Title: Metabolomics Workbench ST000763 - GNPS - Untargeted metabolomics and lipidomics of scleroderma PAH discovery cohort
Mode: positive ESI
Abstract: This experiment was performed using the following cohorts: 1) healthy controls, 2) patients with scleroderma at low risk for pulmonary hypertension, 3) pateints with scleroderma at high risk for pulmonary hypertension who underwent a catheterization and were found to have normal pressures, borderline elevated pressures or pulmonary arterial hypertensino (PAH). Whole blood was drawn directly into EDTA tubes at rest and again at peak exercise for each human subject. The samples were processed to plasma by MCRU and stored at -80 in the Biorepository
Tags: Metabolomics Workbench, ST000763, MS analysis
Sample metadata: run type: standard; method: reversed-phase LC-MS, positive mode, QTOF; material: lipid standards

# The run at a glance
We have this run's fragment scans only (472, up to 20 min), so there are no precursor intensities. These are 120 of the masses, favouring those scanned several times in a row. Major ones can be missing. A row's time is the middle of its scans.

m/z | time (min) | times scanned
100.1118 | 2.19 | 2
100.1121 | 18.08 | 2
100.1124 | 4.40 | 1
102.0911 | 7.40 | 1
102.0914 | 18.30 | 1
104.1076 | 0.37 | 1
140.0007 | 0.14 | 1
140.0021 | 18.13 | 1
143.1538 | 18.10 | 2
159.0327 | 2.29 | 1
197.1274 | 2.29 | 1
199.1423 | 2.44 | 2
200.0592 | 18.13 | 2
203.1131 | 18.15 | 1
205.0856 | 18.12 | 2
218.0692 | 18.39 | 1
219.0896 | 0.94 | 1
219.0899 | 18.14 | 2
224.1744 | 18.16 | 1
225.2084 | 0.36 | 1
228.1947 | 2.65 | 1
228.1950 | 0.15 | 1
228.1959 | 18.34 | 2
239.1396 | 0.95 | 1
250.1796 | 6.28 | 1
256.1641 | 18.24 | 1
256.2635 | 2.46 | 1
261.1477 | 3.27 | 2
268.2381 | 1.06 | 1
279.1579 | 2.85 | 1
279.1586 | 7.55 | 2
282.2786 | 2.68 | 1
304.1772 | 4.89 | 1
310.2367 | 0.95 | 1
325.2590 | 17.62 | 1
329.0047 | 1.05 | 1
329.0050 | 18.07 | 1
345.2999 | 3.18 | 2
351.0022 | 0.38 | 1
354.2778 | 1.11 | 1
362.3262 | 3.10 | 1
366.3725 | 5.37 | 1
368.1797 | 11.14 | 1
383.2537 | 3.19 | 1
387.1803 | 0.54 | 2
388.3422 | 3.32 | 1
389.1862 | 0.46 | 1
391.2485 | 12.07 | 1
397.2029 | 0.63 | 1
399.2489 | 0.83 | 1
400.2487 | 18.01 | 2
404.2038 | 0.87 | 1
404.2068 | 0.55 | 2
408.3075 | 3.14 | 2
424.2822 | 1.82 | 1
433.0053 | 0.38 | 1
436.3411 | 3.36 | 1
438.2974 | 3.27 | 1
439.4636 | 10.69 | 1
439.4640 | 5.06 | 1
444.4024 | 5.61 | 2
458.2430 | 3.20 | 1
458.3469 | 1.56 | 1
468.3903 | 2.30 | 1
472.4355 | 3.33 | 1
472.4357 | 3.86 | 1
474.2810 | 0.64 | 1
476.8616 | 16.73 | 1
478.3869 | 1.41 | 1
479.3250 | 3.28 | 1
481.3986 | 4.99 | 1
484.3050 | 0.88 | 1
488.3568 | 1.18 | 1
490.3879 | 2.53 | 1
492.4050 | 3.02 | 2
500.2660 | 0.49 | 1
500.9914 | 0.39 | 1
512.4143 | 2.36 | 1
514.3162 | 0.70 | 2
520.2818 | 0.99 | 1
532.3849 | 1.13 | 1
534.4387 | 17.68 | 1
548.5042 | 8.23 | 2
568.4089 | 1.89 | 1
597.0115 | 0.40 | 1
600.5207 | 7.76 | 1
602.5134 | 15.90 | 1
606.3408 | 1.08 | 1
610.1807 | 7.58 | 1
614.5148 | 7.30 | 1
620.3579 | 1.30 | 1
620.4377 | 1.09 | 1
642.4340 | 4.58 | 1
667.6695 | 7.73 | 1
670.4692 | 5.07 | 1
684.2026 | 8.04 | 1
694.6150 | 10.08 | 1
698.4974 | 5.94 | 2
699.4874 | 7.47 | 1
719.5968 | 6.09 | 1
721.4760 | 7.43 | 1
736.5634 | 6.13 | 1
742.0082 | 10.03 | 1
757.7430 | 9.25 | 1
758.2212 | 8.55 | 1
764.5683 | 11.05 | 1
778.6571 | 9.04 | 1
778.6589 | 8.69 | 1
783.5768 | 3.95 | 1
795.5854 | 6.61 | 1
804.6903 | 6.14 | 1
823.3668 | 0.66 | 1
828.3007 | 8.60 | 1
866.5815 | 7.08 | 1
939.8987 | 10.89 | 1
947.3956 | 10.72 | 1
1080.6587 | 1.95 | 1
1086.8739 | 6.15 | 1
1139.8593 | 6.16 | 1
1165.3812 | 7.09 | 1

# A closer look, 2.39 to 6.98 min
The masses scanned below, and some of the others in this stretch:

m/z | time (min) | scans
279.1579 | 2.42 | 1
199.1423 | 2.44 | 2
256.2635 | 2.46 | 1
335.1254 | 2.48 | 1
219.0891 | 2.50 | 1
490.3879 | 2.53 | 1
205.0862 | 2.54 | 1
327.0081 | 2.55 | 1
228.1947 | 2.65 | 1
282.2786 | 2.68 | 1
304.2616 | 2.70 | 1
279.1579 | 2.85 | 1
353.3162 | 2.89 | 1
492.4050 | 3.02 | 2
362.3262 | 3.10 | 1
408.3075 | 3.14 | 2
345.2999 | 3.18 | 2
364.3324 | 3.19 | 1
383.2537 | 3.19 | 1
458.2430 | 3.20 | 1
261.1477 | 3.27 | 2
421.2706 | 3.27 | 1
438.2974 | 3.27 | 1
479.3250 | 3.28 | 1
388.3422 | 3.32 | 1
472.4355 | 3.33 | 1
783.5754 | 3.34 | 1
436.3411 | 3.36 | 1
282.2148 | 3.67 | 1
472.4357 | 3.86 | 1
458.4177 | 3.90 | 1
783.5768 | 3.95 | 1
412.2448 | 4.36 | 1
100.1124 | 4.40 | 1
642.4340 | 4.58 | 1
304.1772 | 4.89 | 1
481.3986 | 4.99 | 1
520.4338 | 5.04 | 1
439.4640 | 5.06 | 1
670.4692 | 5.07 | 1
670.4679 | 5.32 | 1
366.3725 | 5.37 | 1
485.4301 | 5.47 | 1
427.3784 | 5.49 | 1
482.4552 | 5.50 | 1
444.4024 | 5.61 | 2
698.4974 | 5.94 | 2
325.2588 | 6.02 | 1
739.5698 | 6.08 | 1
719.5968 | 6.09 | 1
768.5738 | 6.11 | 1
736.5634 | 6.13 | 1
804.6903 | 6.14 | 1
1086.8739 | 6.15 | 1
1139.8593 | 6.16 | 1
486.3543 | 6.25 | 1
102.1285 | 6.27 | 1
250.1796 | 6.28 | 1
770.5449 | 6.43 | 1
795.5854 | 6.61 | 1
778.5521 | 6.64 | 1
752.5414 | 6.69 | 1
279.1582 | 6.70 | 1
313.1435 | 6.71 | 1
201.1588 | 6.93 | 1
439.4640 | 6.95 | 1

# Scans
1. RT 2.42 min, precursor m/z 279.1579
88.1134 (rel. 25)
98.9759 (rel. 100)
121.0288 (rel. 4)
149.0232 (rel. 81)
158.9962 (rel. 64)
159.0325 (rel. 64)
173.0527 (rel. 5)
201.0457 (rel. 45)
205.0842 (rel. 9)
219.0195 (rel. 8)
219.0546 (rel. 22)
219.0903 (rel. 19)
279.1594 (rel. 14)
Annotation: Reads as calcium adduct ion (CaC10H27N2O4+).

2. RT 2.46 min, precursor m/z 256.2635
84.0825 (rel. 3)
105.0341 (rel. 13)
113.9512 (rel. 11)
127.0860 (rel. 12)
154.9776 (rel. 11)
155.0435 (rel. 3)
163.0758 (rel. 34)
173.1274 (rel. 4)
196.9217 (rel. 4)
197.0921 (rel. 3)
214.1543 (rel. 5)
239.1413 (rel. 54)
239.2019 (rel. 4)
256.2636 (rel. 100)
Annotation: Ion formula probably C16H34NO+.

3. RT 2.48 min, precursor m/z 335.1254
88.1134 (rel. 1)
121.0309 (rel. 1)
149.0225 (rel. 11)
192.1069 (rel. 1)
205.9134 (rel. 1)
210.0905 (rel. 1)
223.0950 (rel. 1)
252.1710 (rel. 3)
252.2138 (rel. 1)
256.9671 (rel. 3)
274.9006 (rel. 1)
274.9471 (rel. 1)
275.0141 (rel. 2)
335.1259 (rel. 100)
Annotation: Ion formula probably C19H20NaO4+. This scan alone may not settle the call.

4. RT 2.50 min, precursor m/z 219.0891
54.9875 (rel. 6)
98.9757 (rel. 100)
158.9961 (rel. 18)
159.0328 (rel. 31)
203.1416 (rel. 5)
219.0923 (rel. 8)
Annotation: Reads as metal adduct ion.

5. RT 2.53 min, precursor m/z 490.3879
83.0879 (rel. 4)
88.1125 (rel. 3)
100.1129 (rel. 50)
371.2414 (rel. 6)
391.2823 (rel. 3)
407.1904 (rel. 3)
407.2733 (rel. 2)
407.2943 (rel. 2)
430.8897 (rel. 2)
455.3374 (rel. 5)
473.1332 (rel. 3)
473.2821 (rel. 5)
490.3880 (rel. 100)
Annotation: Likely formula C30H51NO4 ([M+H]+, ion C30H52NO4+). Likely class: Steroids and steroid derivatives. This scan alone may not settle the call.
Peak formulas, by exact mass:
- 88.1125 C5H14N+
- 100.1129 C6H14N+
- 391.2823 C24H39O4+ (loss of C6H13N)
- 490.3880 C30H52NO4+ (precursor)

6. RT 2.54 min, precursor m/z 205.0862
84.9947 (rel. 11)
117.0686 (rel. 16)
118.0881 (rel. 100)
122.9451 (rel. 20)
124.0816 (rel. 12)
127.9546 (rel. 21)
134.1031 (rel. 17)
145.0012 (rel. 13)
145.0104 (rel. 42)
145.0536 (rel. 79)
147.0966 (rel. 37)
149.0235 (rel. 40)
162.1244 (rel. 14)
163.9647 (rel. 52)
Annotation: Ion formula probably C12H13O3+. This spectrum alone may not be enough to confirm it.

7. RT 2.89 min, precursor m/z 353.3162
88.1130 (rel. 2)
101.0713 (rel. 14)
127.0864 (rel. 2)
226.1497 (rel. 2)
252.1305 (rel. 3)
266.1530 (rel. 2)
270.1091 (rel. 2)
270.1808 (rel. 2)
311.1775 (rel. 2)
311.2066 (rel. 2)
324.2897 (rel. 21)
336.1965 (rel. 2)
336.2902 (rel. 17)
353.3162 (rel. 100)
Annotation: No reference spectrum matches. Candidate ion formulas, none certain: C21H41N2O2+, score 0.96. The first would be C21H40N2O2 as [M+H]+. If C21H41N2O2+: fragments: 336.2902 C21H38NO2+, 324.2897 C20H38NO2+, 127.0864 C6H11N2O+, 101.0713 C4H9N2O+, 88.1130 C5H14N+. Neutral losses: NH3 to 336.2902.

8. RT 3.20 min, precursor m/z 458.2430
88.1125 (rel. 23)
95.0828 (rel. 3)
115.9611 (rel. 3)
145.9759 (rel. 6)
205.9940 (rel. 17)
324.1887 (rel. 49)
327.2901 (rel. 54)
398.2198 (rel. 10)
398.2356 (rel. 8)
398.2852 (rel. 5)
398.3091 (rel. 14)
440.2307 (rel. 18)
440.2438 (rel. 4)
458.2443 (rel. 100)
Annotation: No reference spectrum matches. No confident formula. Neutral losses: H2O to 440.2307. Small ions: 88.1125 C5H14N+.

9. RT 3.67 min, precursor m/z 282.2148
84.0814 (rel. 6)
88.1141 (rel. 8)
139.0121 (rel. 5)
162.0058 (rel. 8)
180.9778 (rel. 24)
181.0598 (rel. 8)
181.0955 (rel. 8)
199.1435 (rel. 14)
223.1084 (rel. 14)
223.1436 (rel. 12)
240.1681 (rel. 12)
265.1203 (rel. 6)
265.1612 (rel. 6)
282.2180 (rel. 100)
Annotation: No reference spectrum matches. No confident formula. Neutral losses: C3H6 to 240.1681. Small ions: 84.0814 C5H10N+.

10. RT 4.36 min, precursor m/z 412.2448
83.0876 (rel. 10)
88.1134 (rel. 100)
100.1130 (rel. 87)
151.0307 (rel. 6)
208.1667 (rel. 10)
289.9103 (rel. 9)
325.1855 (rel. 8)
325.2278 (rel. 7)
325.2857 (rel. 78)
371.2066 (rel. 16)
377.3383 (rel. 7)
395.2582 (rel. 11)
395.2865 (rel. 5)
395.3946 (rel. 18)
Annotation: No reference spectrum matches. No confident formula. Small ions: 100.1130 C6H14N+, 88.1134 C5H14N+.

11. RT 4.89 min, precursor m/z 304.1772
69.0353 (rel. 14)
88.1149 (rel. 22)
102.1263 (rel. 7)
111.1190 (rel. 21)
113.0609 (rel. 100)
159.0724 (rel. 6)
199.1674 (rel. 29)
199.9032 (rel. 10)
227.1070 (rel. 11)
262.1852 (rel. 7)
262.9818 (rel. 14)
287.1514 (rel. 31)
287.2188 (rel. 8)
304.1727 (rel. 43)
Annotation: Ion formula probably C14H26NO6+. This spectrum alone may not be enough to confirm it.
Peak formulas, by exact mass:
- 113.0609 C6H9O2+
- 287.1514 C14H23O6+ (loss of NH3)
- 304.1727 C14H26NO6+ (precursor)
Structure candidates for C14H22O6 [M+NH4]+, most likely first:
- 0.33 C=C(C)C(=O)OCCOCCOCCOC(=O)C(=C)C
- 0.67 other

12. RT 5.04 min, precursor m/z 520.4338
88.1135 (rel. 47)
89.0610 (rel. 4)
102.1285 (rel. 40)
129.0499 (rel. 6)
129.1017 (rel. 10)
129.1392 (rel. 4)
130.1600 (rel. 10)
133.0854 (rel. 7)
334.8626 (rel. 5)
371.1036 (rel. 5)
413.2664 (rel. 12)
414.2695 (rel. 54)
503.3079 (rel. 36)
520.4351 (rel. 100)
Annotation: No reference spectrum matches. No confident formula. Small ions: 130.1600 C8H20N+, 129.1392 C7H17N2+, 102.1285 C6H16N+, 89.0610 C4H9O2+.

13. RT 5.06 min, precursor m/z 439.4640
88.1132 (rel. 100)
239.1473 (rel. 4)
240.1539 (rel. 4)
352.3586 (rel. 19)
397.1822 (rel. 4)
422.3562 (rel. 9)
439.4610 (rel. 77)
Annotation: Ion formula probably C28H59N2O+. This scan alone may not settle the call.
Peak formulas, by exact mass:
- 88.1132 C5H14N+
- 352.3586 C23H46NO+ (loss of C5H13N)
- 439.4610 C28H59N2O+ (precursor)

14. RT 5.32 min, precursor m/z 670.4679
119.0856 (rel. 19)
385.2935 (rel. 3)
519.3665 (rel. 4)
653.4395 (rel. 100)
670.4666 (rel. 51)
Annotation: Likely formula C40H60O7 ([M+NH4]+, ion C40H64NO7+).
Peak formulas, by exact mass:
- 119.0856 C9H11+
- 653.4395 C40H61O7+ (loss of NH3)
- 670.4666 C40H64NO7+ (precursor)

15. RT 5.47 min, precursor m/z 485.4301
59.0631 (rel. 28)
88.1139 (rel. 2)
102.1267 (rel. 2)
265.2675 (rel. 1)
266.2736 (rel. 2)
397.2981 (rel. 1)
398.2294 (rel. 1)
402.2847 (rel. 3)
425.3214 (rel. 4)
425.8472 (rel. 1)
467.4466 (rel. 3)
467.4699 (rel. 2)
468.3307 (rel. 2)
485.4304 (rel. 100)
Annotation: The ion is C28H57N2O4+. This ion alone may not settle the call.

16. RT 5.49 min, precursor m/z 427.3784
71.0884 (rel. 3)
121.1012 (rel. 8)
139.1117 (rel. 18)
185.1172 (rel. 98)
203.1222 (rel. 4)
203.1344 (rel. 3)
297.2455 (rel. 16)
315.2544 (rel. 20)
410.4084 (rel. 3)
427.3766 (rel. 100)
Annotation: Likely formula C26H50O4 ([M+H]+, ion C26H51O4+). This scan alone may not settle the call.
Peak formulas, by exact mass:
- 121.1012 C9H13+
- 139.1117 C9H15O+
- 185.1172 C10H17O3+
- 315.2544 C18H35O4+
- 427.3766 C26H51O4+ (precursor)

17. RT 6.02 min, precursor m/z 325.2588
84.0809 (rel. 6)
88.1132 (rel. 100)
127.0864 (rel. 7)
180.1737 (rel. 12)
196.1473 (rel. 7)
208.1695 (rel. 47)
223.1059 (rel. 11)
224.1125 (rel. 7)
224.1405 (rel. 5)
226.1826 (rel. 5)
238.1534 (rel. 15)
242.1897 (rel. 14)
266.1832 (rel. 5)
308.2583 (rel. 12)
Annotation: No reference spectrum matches. Candidate ion formulas, none certain: C17H33N4O2+, score 0.14. Small ions: 88.1132 C5H14N+, 84.0809 C5H10N+.

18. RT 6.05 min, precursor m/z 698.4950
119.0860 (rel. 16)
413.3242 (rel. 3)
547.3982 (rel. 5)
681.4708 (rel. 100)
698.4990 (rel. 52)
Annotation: Ion formula probably C42H68NO7+.
Peak formulas, by exact mass:
- 119.0860 C9H11+
- 547.3982 C33H55O6+
- 681.4708 C42H65O7+ (loss of NH3)
- 698.4990 C42H68NO7+ (precursor)
Structure candidates for C42H64O7 [M+NH4]+, most likely first:
- 0.14 CCCCCCCCCCCCCCCCCC(=O)OCC(O)C1OC(c2ccc(C)c(C)c2)OC2COC(c3ccc(C)c(C)c3)OC21
- 0.86 other

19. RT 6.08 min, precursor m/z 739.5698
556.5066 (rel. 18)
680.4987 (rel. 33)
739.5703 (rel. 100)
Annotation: Likely formula C40H81N2O6P ([M+Na]+, ion C40H81N2NaO6P+).
Peak formulas, by exact mass:
- 680.4987 C37H72NNaO6P+ (loss of C3H9N)
- 739.5703 C40H81N2NaO6P+ (precursor)

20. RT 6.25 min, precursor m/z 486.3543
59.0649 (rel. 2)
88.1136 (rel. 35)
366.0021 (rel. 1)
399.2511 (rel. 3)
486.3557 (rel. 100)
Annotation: Ion formula probably C28H49NNaO4+. This ion alone may not settle the call.

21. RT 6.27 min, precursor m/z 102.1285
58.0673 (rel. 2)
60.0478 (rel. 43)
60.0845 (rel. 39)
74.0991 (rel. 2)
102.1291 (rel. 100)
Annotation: Ion formula probably C6H16N+.

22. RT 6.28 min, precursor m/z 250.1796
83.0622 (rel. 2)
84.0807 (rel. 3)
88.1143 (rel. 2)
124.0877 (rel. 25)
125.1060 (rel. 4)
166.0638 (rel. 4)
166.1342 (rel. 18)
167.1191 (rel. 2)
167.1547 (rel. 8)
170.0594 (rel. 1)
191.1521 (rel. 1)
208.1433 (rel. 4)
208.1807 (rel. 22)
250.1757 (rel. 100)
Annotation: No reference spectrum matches. No confident formula. Small ions: 84.0807 C5H10N+.

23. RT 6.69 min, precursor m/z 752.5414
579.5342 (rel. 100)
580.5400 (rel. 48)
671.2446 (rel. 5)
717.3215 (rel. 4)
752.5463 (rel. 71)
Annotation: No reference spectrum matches. Candidate ion formulas, none certain: C39H79NO10P+, score 0.19.

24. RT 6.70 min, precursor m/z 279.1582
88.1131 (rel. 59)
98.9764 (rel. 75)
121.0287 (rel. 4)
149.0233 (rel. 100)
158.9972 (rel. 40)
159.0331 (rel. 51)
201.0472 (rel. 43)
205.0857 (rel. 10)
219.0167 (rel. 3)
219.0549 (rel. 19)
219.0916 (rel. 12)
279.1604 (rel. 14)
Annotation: Reads as calcium adduct ion (CaC10H27N2O4+).

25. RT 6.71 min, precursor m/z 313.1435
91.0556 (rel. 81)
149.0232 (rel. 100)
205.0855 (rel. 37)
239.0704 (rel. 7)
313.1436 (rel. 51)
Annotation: [M+H]+ of C19H20O4; probably Benzyl butyl phthalate, CCCCOC(=O)c1ccccc1C(=O)OCc1ccccc1 or a near isomer. Likely class: Benzene and substituted derivatives. This scan alone may not settle the call.
Peak formulas, by exact mass:
- 149.0232 C8H5O3+
- 205.0855 C12H13O3+
- 239.0704 C15H11O3+ (loss of C4H10O)
- 313.1436 C19H21O4+ (precursor)

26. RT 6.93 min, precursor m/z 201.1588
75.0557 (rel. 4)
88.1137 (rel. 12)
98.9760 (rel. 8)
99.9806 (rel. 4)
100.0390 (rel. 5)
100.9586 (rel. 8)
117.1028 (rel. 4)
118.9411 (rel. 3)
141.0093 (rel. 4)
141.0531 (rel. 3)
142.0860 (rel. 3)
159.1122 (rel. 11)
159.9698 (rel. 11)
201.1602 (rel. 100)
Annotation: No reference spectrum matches. No confident formula. Neutral losses: C3H6 to 159.1122, C3H9N to 142.0860. Small ions: 117.1028 C5H13N2O+, 100.0390 C4H6NO2+, 75.0557 C2H7N2O+.

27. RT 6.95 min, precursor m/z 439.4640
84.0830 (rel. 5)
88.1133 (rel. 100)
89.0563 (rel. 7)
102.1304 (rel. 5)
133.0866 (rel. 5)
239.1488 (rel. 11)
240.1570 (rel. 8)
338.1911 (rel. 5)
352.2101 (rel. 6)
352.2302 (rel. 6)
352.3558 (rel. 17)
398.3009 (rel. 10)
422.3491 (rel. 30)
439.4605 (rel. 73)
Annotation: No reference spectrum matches. No confident formula. Small ions: 133.0866 C6H13O3+, 88.1133 C5H14N+.

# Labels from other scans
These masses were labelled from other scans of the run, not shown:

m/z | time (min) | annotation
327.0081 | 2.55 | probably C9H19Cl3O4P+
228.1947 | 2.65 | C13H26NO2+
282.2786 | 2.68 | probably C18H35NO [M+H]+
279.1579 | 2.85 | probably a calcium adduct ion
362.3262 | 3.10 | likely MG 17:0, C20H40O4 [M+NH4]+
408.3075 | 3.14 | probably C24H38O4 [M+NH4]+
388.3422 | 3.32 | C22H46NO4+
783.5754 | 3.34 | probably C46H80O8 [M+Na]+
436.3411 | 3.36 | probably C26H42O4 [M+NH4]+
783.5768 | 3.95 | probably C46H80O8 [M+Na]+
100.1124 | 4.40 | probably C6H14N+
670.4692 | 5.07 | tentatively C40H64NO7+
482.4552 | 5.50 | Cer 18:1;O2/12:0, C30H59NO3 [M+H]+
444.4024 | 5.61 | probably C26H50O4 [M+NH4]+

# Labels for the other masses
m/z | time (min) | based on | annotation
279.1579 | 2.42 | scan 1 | probably a calcium adduct ion
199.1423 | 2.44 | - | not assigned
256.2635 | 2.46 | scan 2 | tentatively C16H34NO+
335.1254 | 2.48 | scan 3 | tentatively C19H20NaO4+
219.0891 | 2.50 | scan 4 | probably a metal adduct ion
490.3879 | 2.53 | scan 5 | probably C30H51NO4 [M+H]+
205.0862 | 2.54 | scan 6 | tentatively C12H13O3+
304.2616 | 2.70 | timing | probably [M+Na]+ of the molecule that gives 282.2786 (C18H35NO)
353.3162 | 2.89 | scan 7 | not assigned
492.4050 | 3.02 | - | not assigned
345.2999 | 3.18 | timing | probably [M+H]+ of the molecule that gives 362.3262 (likely MG 17:0)
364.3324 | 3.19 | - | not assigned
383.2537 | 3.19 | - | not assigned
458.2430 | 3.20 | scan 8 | not assigned
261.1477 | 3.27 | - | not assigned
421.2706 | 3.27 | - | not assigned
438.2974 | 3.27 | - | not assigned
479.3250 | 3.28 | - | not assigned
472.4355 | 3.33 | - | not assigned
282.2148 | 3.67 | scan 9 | not assigned
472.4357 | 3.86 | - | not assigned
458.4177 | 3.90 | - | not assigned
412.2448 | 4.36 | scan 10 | not assigned
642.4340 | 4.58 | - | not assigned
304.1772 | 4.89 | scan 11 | tentatively C14H26NO6+
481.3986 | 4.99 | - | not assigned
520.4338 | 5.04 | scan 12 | not assigned
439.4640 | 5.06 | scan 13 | tentatively C28H59N2O+
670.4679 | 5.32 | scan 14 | probably C40H60O7 [M+NH4]+
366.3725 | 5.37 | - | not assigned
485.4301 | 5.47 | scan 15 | probably C28H57N2O4+
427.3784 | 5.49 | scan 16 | probably C26H50O4 [M+H]+
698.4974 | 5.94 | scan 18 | tentatively C42H68NO7+
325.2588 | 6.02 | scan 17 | not assigned
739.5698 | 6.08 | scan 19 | probably C40H81N2O6P [M+Na]+
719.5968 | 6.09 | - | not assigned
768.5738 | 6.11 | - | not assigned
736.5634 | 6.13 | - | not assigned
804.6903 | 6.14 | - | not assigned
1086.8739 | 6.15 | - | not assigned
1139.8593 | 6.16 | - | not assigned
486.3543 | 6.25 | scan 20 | tentatively C28H49NNaO4+
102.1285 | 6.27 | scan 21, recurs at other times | tentatively C6H16N+ (perhaps background, or a peak's tail)
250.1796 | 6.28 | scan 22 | not assigned
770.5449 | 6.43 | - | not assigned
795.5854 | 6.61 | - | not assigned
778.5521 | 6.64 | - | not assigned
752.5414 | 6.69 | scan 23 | not assigned
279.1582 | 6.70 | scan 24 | probably a calcium adduct ion
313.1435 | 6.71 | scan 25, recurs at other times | likely Benzyl butyl phthalate or an isomer, C19H20O4 [M+H]+, usually a lab contaminant (perhaps background, or a peak's tail)
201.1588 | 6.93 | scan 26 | not assigned
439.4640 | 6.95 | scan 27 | not assigned

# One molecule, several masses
- At 2.68 min, 2 masses probably come from one molecule, C18H35NO: 282.2786 [M+H]+ and 304.2616 [M+Na]+.
- At 3.10 min, 2 masses probably come from one molecule, likely MG 17:0 (C20H40O4): 362.3262 [M+NH4]+ and 345.2999 [M+H]+.